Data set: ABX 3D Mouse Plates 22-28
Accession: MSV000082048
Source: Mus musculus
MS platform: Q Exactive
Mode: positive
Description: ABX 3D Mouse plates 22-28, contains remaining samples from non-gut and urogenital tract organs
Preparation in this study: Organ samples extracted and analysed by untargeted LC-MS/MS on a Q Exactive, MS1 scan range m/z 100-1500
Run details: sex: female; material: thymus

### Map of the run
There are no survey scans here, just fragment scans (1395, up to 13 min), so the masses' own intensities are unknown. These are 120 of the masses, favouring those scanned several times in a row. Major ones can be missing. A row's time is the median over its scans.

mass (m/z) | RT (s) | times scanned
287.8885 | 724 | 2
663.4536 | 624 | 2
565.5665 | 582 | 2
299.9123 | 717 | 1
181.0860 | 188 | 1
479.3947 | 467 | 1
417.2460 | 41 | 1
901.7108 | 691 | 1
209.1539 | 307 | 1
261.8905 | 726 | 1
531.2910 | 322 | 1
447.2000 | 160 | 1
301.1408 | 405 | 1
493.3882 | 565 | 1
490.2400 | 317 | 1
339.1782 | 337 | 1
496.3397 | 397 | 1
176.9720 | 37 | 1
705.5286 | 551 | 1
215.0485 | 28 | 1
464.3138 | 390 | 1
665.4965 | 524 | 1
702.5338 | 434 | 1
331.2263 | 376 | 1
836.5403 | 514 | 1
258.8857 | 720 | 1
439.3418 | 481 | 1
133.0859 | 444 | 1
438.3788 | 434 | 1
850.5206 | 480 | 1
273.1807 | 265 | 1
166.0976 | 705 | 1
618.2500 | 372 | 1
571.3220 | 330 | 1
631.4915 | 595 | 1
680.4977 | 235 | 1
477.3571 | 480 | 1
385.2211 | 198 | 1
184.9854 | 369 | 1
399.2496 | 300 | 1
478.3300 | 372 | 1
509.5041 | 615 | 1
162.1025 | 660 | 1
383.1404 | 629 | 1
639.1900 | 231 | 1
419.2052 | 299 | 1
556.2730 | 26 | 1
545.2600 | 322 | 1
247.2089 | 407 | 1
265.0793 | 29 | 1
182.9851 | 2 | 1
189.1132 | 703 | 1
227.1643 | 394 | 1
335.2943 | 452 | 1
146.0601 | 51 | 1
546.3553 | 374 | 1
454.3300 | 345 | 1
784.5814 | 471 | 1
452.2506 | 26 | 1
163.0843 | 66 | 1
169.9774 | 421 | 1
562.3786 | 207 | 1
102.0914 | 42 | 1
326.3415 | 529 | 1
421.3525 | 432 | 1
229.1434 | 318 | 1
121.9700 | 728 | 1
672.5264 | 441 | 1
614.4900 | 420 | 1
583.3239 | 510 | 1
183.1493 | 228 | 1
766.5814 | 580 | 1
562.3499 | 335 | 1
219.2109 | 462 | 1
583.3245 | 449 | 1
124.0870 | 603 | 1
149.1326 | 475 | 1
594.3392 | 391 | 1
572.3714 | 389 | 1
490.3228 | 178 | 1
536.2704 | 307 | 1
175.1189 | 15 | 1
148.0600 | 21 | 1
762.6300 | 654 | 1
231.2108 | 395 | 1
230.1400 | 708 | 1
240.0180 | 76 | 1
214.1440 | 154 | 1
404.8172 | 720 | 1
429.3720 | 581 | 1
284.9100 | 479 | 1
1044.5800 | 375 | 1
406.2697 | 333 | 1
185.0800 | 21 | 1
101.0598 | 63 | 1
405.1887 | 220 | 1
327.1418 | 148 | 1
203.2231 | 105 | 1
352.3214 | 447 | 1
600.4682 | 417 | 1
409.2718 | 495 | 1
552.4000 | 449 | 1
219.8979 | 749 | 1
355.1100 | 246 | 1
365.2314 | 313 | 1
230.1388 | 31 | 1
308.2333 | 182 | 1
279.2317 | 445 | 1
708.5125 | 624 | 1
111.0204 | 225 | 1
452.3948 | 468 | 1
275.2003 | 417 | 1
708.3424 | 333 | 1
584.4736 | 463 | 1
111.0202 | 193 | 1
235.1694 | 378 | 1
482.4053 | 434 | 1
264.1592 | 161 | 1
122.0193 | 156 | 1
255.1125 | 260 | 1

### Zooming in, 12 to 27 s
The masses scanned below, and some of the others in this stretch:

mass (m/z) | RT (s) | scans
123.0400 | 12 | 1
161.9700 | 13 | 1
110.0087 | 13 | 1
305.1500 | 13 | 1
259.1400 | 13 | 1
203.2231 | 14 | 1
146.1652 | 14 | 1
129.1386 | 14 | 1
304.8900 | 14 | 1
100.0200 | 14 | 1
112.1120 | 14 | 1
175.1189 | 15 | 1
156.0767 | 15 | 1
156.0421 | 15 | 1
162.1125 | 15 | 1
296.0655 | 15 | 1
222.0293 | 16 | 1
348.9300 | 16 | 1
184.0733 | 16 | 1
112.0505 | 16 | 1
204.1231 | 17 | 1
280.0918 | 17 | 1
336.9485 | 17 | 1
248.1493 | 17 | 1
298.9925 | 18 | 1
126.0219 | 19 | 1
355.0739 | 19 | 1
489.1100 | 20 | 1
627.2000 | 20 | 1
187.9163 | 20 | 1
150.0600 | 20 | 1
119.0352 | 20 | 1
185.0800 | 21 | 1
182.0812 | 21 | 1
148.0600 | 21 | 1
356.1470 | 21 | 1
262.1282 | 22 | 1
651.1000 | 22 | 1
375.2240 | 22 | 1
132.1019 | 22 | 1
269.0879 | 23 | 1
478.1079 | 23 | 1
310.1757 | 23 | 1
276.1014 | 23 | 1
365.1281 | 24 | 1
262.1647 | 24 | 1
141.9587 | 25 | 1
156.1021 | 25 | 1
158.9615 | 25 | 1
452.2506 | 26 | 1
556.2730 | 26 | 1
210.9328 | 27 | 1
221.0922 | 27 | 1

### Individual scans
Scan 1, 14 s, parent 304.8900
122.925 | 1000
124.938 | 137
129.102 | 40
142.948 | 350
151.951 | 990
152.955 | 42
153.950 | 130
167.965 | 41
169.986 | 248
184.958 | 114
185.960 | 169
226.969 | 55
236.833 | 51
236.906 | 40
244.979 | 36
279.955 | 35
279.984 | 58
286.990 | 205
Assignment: Reads as inorganic or metal-containing ion. (p = 0.80)

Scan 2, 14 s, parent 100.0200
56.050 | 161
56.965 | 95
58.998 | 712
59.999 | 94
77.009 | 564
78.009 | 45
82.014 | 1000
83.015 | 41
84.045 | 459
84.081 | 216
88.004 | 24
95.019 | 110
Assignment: No formula scored well. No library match.

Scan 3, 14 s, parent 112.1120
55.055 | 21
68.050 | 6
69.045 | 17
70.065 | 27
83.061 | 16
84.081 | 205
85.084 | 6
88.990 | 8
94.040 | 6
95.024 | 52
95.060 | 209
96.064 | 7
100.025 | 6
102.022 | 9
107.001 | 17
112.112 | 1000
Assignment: The ion is C7H14N+. Possibly formed in the source.

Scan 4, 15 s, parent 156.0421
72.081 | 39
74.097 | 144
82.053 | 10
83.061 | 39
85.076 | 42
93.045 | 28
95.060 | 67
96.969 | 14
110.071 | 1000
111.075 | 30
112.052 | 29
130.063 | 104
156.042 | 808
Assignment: Reads as inorganic or metal-containing ion. This scan alone may not settle the call. (p = 0.78)

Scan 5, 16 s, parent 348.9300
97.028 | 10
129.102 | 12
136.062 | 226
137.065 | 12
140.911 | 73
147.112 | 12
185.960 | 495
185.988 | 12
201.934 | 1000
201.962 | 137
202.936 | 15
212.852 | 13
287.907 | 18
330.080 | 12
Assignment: Reads as inorganic or metal-containing ion. (p = 0.80)

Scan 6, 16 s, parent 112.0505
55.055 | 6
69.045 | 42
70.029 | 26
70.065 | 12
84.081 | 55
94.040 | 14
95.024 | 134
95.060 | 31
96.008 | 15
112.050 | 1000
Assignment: Likely Cytosine, N=c1ccnc(O)[nH]1 (C4H5N3O, [M+H]+). (p = 0.71).
Assigned peaks:
- 112.050: C4H6N3O+ precursor
- 95.024: C4H3N2O+ loss of NH3
- 94.040: C4H4N3+ loss of H2O
- 70.029: C3H4NO+ loss of CH2N2
- 69.045: C3H5N2+ loss of HNCO
Candidates for C4H5N3O [M+H]+, with the chance of each:
- Cytosine, N=c1ccnc(O)[nH]1 71%
- Isocytosine, Nc1nc(=O)cc[nH]1 4%
- not listed 25%

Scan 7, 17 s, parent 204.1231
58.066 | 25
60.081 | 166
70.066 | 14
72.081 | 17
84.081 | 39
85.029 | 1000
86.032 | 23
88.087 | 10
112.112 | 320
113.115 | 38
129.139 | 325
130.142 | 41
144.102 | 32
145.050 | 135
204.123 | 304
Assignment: Tentatively Acetylcarnitine, CC(=O)OC(CC(=O)O)C[N+](C)(C)C or a related isomer (C9H18NO4, [M]+). (p = 0.70).
Assigned peaks:
- 204.123: C9H18NO4+ precursor
- 145.050: C6H9O4+ loss of C3H9N
- 112.112: C7H14N+ loss of C2H4O4
- 85.029: C4H5O2+ loss of C5H13NO2
- 60.081: C3H10N+ loss of C6H8O4

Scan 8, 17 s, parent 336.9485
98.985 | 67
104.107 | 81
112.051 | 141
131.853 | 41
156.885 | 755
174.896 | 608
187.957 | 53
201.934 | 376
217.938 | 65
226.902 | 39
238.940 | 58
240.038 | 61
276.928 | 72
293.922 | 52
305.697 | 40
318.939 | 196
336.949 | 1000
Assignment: Reads as inorganic or metal-containing ion. (p = 0.80)

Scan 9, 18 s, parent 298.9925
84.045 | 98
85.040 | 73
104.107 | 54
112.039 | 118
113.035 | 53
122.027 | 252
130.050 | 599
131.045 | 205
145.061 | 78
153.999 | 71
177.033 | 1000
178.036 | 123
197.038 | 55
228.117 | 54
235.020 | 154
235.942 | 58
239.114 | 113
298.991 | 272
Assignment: Fragments with one fitting formula: 113.035 C4H5N2O2+, 85.040 C3H5N2O+, 84.045 C4H6NO+. No formula scored well. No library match.

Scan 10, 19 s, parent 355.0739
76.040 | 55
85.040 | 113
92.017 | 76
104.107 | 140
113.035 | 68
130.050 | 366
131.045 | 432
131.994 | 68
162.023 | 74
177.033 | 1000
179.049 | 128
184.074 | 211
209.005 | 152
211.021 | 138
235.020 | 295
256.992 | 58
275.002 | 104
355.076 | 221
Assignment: Likely Cys-Gly disulfide, NC(CSSCC(N)C(=O)NCC(=O)O)C(=O)NCC(=O)O or a close isomer (C10H18N4O6S2, [M+H]+). (p = 0.73).
Assigned peaks:
- 355.076: C10H19N4O6S2+ precursor
- 235.020: C7H11N2O3S2+ loss of C3H8N2O3
- 211.021: C5H11N2O3S2+ loss of C5H8N2O3
- 209.005: C5H9N2O3S2+ loss of C5H10N2O3
- 179.049: C5H11N2O3S+ loss of C5H8N2O3S
- 177.033: C5H9N2O3S+ loss of C5H10N2O3S
- 162.023: C5H8NO3S+ loss of C5H11N3O3S
- 131.994: C4H6NS2+
- 131.045: C4H7N2O3+
- 130.050: C5H8NO3+
- 113.035: C4H5N2O2+
- 104.107: C5H14NO+
- 92.017: C2H6NOS+
- 85.040: C3H5N2O+
- 76.040: C2H6NO2+

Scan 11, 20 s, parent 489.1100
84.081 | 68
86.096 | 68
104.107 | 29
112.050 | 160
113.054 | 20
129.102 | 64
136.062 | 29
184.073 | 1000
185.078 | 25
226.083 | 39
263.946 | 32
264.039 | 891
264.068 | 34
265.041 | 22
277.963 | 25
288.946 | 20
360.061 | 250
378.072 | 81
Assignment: Fragments with one fitting formula: 112.050 C4H6N3O+, 86.096 C5H12N+, 84.081 C5H10N+. No formula scored well. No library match.

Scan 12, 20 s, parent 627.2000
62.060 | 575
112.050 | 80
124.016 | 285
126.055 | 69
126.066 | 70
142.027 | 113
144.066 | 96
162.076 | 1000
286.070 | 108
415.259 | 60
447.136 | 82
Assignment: Fragments with one fitting formula: 144.066 C6H10NO3+, 112.050 C4H6N3O+, 62.060 C2H8NO+. No formula scored well. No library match.

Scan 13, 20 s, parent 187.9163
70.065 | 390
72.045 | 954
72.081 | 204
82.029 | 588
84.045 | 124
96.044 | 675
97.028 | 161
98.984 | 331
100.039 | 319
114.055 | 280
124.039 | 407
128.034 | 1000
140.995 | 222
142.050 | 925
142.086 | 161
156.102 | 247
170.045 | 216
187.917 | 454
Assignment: No formula scored well. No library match.

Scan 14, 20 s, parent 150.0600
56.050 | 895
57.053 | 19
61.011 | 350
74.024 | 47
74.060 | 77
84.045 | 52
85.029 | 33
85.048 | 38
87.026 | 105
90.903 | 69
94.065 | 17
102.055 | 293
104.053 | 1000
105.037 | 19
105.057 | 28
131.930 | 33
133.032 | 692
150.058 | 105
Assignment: C5H12NO2S+; most likely C5H11NO2S as [M+H]+. No structure assigned. (p = 0.86).
Assigned peaks:
- 150.058: C5H12NO2S+ precursor
- 133.032: C5H9O2S+ loss of NH3
- 104.053: C4H10NS+ loss of CH2O2
- 102.055: C4H8NO2+ loss of CH4S
- 87.026: C4H7S+ loss of CH5NO2
- 84.045: C4H6NO+
- 74.060: C3H8NO+ loss of C2H4OS
- 74.024: C2H4NO2+ loss of C3H8S
- 61.011: C2H5S+ loss of C3H7NO2
- 56.050: C3H6N+ loss of C2H6O2S
Candidates for C5H11NO2S [M+H]+, with the chance of each:
- Methionine, CSCCC(N)C(=O)O 15%
- not listed 85%

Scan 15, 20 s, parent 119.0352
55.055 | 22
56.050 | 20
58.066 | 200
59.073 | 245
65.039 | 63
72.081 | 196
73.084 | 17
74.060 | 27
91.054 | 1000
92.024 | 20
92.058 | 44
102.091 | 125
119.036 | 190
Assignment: The ion is C5H3N4+. This ion alone may not settle the call.

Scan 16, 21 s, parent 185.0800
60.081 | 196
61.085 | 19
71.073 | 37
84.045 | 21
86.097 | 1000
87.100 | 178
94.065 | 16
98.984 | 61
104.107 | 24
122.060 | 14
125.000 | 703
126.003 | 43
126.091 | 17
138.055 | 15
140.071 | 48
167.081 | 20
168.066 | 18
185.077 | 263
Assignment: No formula scored well. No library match.

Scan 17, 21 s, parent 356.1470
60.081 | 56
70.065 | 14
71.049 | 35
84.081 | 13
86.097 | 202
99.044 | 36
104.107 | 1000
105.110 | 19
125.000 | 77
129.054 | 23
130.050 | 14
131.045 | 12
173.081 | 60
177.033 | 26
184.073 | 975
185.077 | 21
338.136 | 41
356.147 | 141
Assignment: Tentatively the lipid LPC 5:1;O (C13H26NO8P, [M+H]+). (p = 0.90).
Assigned peaks:
- 356.147: C13H27NO8P+ precursor
- 338.136: C13H25NO7P+ loss of H2O
- 184.073: C5H15NO4P+ loss of C8H12O4
- 173.081: C8H13O4+ loss of C5H14NO4P
- 125.000: C2H6O4P+
- 104.107: C5H14NO+
- 86.097: C5H12N+
- 60.081: C3H10N+

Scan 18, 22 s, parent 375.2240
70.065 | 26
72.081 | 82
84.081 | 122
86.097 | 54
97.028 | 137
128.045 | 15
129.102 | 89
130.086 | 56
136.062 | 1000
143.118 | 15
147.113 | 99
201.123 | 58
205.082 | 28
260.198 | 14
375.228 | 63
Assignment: Ion formula probably C16H31N4O6+. This scan alone may not settle the call.

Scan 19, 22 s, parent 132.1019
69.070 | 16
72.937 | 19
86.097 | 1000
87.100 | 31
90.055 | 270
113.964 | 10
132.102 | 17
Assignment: Tentatively Leucine, CC(C)CC(N)C(=O)O or a related isomer (C6H13NO2, [M+H]+). (p = 0.55).
Assigned peaks:
- 132.102: C6H14NO2+ precursor
- 90.055: C3H8NO2+ loss of C3H6
- 86.097: C5H12N+ loss of CH2O2

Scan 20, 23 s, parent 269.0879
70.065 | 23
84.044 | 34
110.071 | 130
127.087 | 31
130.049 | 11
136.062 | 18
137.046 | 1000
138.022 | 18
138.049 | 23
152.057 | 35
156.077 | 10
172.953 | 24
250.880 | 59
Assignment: Likely Inosine, O=c1nc[nH]c2c1ncn2C1OC(CO)C(O)C1O (C10H12N4O5, [M+H]+). (p = 0.73).
Assigned peaks:
- 137.046: C5H5N4O+ (piece *n1cnc2c(=O)nc[nH]c21)
- 110.071: C5H8N3+ loss of C5H5NO5
Candidates for C10H12N4O5 [M+H]+, with the chance of each:
- Inosine, O=c1nc[nH]c2c1ncn2C1OC(CO)C(O)C1O 73%
- Allopurinol riboside, OCC1OC(n2ncc3c(O)ncnc32)C(O)C1O 10%
- not listed 17%

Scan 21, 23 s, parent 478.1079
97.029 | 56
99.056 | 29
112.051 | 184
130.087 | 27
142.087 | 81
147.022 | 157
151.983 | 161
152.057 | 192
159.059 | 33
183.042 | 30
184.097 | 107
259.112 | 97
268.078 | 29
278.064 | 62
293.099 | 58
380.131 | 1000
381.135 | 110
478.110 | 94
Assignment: Losses from the precursor: H3PO4 to 380.131. Fragments with one fitting formula: 142.087 C7H12NO2+, 112.051 C4H6N3O+, 97.029 C5H5O2+. No formula scored well. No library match.

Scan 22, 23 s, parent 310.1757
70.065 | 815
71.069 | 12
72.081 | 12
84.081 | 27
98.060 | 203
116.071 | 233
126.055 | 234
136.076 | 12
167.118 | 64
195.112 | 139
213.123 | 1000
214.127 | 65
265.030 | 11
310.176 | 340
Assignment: Likely Pro-Pro-Pro, O=C(O)C1CCCN1C(=O)C1CCCN1C(=O)C1CCCN1 or a close isomer (C15H23N3O4, [M+H]+). (p = 0.79). Likely class: Polypeptides.
Assigned peaks:
- 310.176: C15H24N3O4+ precursor
- 213.123: C10H17N2O3+ loss of C5H7NO
- 195.112: C10H15N2O2+ loss of C5H9NO2
- 167.118: C9H15N2O+ loss of C6H9NO3
- 126.055: C6H8NO2+ loss of C9H16N2O2
- 116.071: C5H10NO2+ loss of C10H14N2O2
- 98.060: C5H8NO+
- 70.065: C4H8N+

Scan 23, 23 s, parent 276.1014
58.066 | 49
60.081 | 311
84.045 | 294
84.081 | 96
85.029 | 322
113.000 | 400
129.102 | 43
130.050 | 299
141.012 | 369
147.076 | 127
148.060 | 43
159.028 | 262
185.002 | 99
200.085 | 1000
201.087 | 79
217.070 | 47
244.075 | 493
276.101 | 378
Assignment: Losses from the precursor: CH4O to 244.075. Fragments with one fitting formula: 147.076 C5H11N2O3+, 130.050 C5H8NO3+, 85.029 C4H5O2+, 84.081 C5H10N+, 84.045 C4H6NO+, 60.081 C3H10N+. Commonly read as 85.029 (the acylcarnitine marker), 84.045 (glutamate or glutamine fragment), though other structures fit. No formula scored well. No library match.

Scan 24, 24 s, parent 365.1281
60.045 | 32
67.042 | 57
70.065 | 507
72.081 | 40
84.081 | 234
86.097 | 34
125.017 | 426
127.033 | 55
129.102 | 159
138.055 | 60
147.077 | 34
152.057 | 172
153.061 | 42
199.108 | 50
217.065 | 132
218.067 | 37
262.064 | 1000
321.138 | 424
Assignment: Ion formula probably C16H21N4O4S+. This scan alone may not settle the call. (p = 0.80).
Assigned peaks:
- 321.138: C15H21N4O2S+ loss of CO2
- 262.064: C12H12N3O2S+ loss of C4H9NO2
- 217.065: C8H13N2O3S+ loss of C8H8N2O
- 199.108: C9H15N2O3+ loss of C7H6N2OS
- 138.055: C7H8NO2+
- 129.102: C6H13N2O+
- 127.033: C5H7N2S+
- 125.017: C5H5N2S+
- 84.081: C5H10N+
- 70.065: C4H8N+
Candidates for C16H21N4O4S [M]+, with the chance of each:
- C[N+](C)(C)C(Cc1cnc(SCc2ccc([N+](=O)[O-])cc2)[nH]1)C(=O)O (in silico) 14%
- not listed 86%

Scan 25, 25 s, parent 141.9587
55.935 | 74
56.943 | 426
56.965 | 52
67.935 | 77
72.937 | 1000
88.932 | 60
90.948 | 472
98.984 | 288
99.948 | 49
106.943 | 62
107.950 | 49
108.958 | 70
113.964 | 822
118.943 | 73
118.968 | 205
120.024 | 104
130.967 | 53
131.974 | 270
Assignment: Reads as inorganic or metal-containing ion. (p = 0.80)

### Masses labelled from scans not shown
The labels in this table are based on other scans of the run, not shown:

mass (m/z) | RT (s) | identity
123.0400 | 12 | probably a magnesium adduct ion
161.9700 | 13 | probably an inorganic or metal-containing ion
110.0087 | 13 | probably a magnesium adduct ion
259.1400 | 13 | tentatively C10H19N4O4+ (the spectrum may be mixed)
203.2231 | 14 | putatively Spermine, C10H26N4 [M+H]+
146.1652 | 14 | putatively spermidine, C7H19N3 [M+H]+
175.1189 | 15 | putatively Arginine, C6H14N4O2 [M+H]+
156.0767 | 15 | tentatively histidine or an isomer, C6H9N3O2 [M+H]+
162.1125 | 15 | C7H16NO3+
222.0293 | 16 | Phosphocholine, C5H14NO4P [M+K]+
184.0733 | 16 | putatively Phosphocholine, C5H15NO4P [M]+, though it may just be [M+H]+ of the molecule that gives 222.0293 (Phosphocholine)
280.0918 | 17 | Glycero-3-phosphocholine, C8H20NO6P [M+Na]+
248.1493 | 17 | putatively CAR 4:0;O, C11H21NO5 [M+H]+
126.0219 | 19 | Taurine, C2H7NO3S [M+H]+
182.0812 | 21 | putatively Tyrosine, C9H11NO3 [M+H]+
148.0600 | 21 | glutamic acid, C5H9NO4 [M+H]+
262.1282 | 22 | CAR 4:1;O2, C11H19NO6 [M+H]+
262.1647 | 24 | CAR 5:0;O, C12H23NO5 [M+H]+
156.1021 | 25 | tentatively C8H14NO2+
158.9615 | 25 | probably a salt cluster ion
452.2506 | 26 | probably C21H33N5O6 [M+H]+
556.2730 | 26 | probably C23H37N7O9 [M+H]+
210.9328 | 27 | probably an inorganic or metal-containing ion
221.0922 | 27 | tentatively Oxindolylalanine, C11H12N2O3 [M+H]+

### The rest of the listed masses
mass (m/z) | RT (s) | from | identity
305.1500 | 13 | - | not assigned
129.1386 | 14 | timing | probably [M+H-NH3]+ of the molecule that gives 146.1652 (putatively spermidine)
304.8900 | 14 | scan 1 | probably an inorganic or metal-containing ion
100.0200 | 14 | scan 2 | not assigned
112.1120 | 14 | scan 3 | probably C7H14N+
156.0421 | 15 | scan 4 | probably an inorganic or metal-containing ion
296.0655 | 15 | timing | probably [M+K]+ of the molecule that gives 280.0918 (Glycero-3-phosphocholine)
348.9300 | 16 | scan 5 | probably an inorganic or metal-containing ion
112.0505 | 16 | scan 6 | likely Cytosine, C4H5N3O [M+H]+
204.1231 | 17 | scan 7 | tentatively Acetylcarnitine or an isomer, C9H18NO4 [M]+
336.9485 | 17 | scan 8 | probably an inorganic or metal-containing ion
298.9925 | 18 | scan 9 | not assigned
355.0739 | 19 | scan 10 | likely Cys-Gly disulfide or an isomer, C10H18N4O6S2 [M+H]+
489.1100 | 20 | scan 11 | not assigned
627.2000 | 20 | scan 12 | not assigned
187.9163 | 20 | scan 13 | not assigned
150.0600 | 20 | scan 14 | probably C5H11NO2S [M+H]+
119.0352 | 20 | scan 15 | probably C5H3N4+
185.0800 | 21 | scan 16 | not assigned
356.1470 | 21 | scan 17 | tentatively LPC 5:1;O, C13H26NO8P [M+H]+
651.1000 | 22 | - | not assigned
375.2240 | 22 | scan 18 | tentatively C16H31N4O6+
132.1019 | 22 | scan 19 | tentatively Leucine or an isomer, C6H13NO2 [M+H]+
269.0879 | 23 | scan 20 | likely Inosine, C10H12N4O5 [M+H]+
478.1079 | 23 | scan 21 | not assigned
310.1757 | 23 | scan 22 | likely Pro-Pro-Pro or an isomer, C15H23N3O4 [M+H]+
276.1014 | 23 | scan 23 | not assigned
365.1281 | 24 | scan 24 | tentatively C16H21N4O4S+
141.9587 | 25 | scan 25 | probably an inorganic or metal-containing ion

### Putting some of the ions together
- At 14 s, 2 masses probably come from one molecule, putatively spermidine (C7H19N3): 146.1652 [M+H]+ and 129.1386 [M+H-NH3]+.
- At 17 s, 2 masses probably come from one molecule, Glycero-3-phosphocholine (C8H20NO6P): 280.0918 [M+Na]+ and 296.0655 [M+K]+.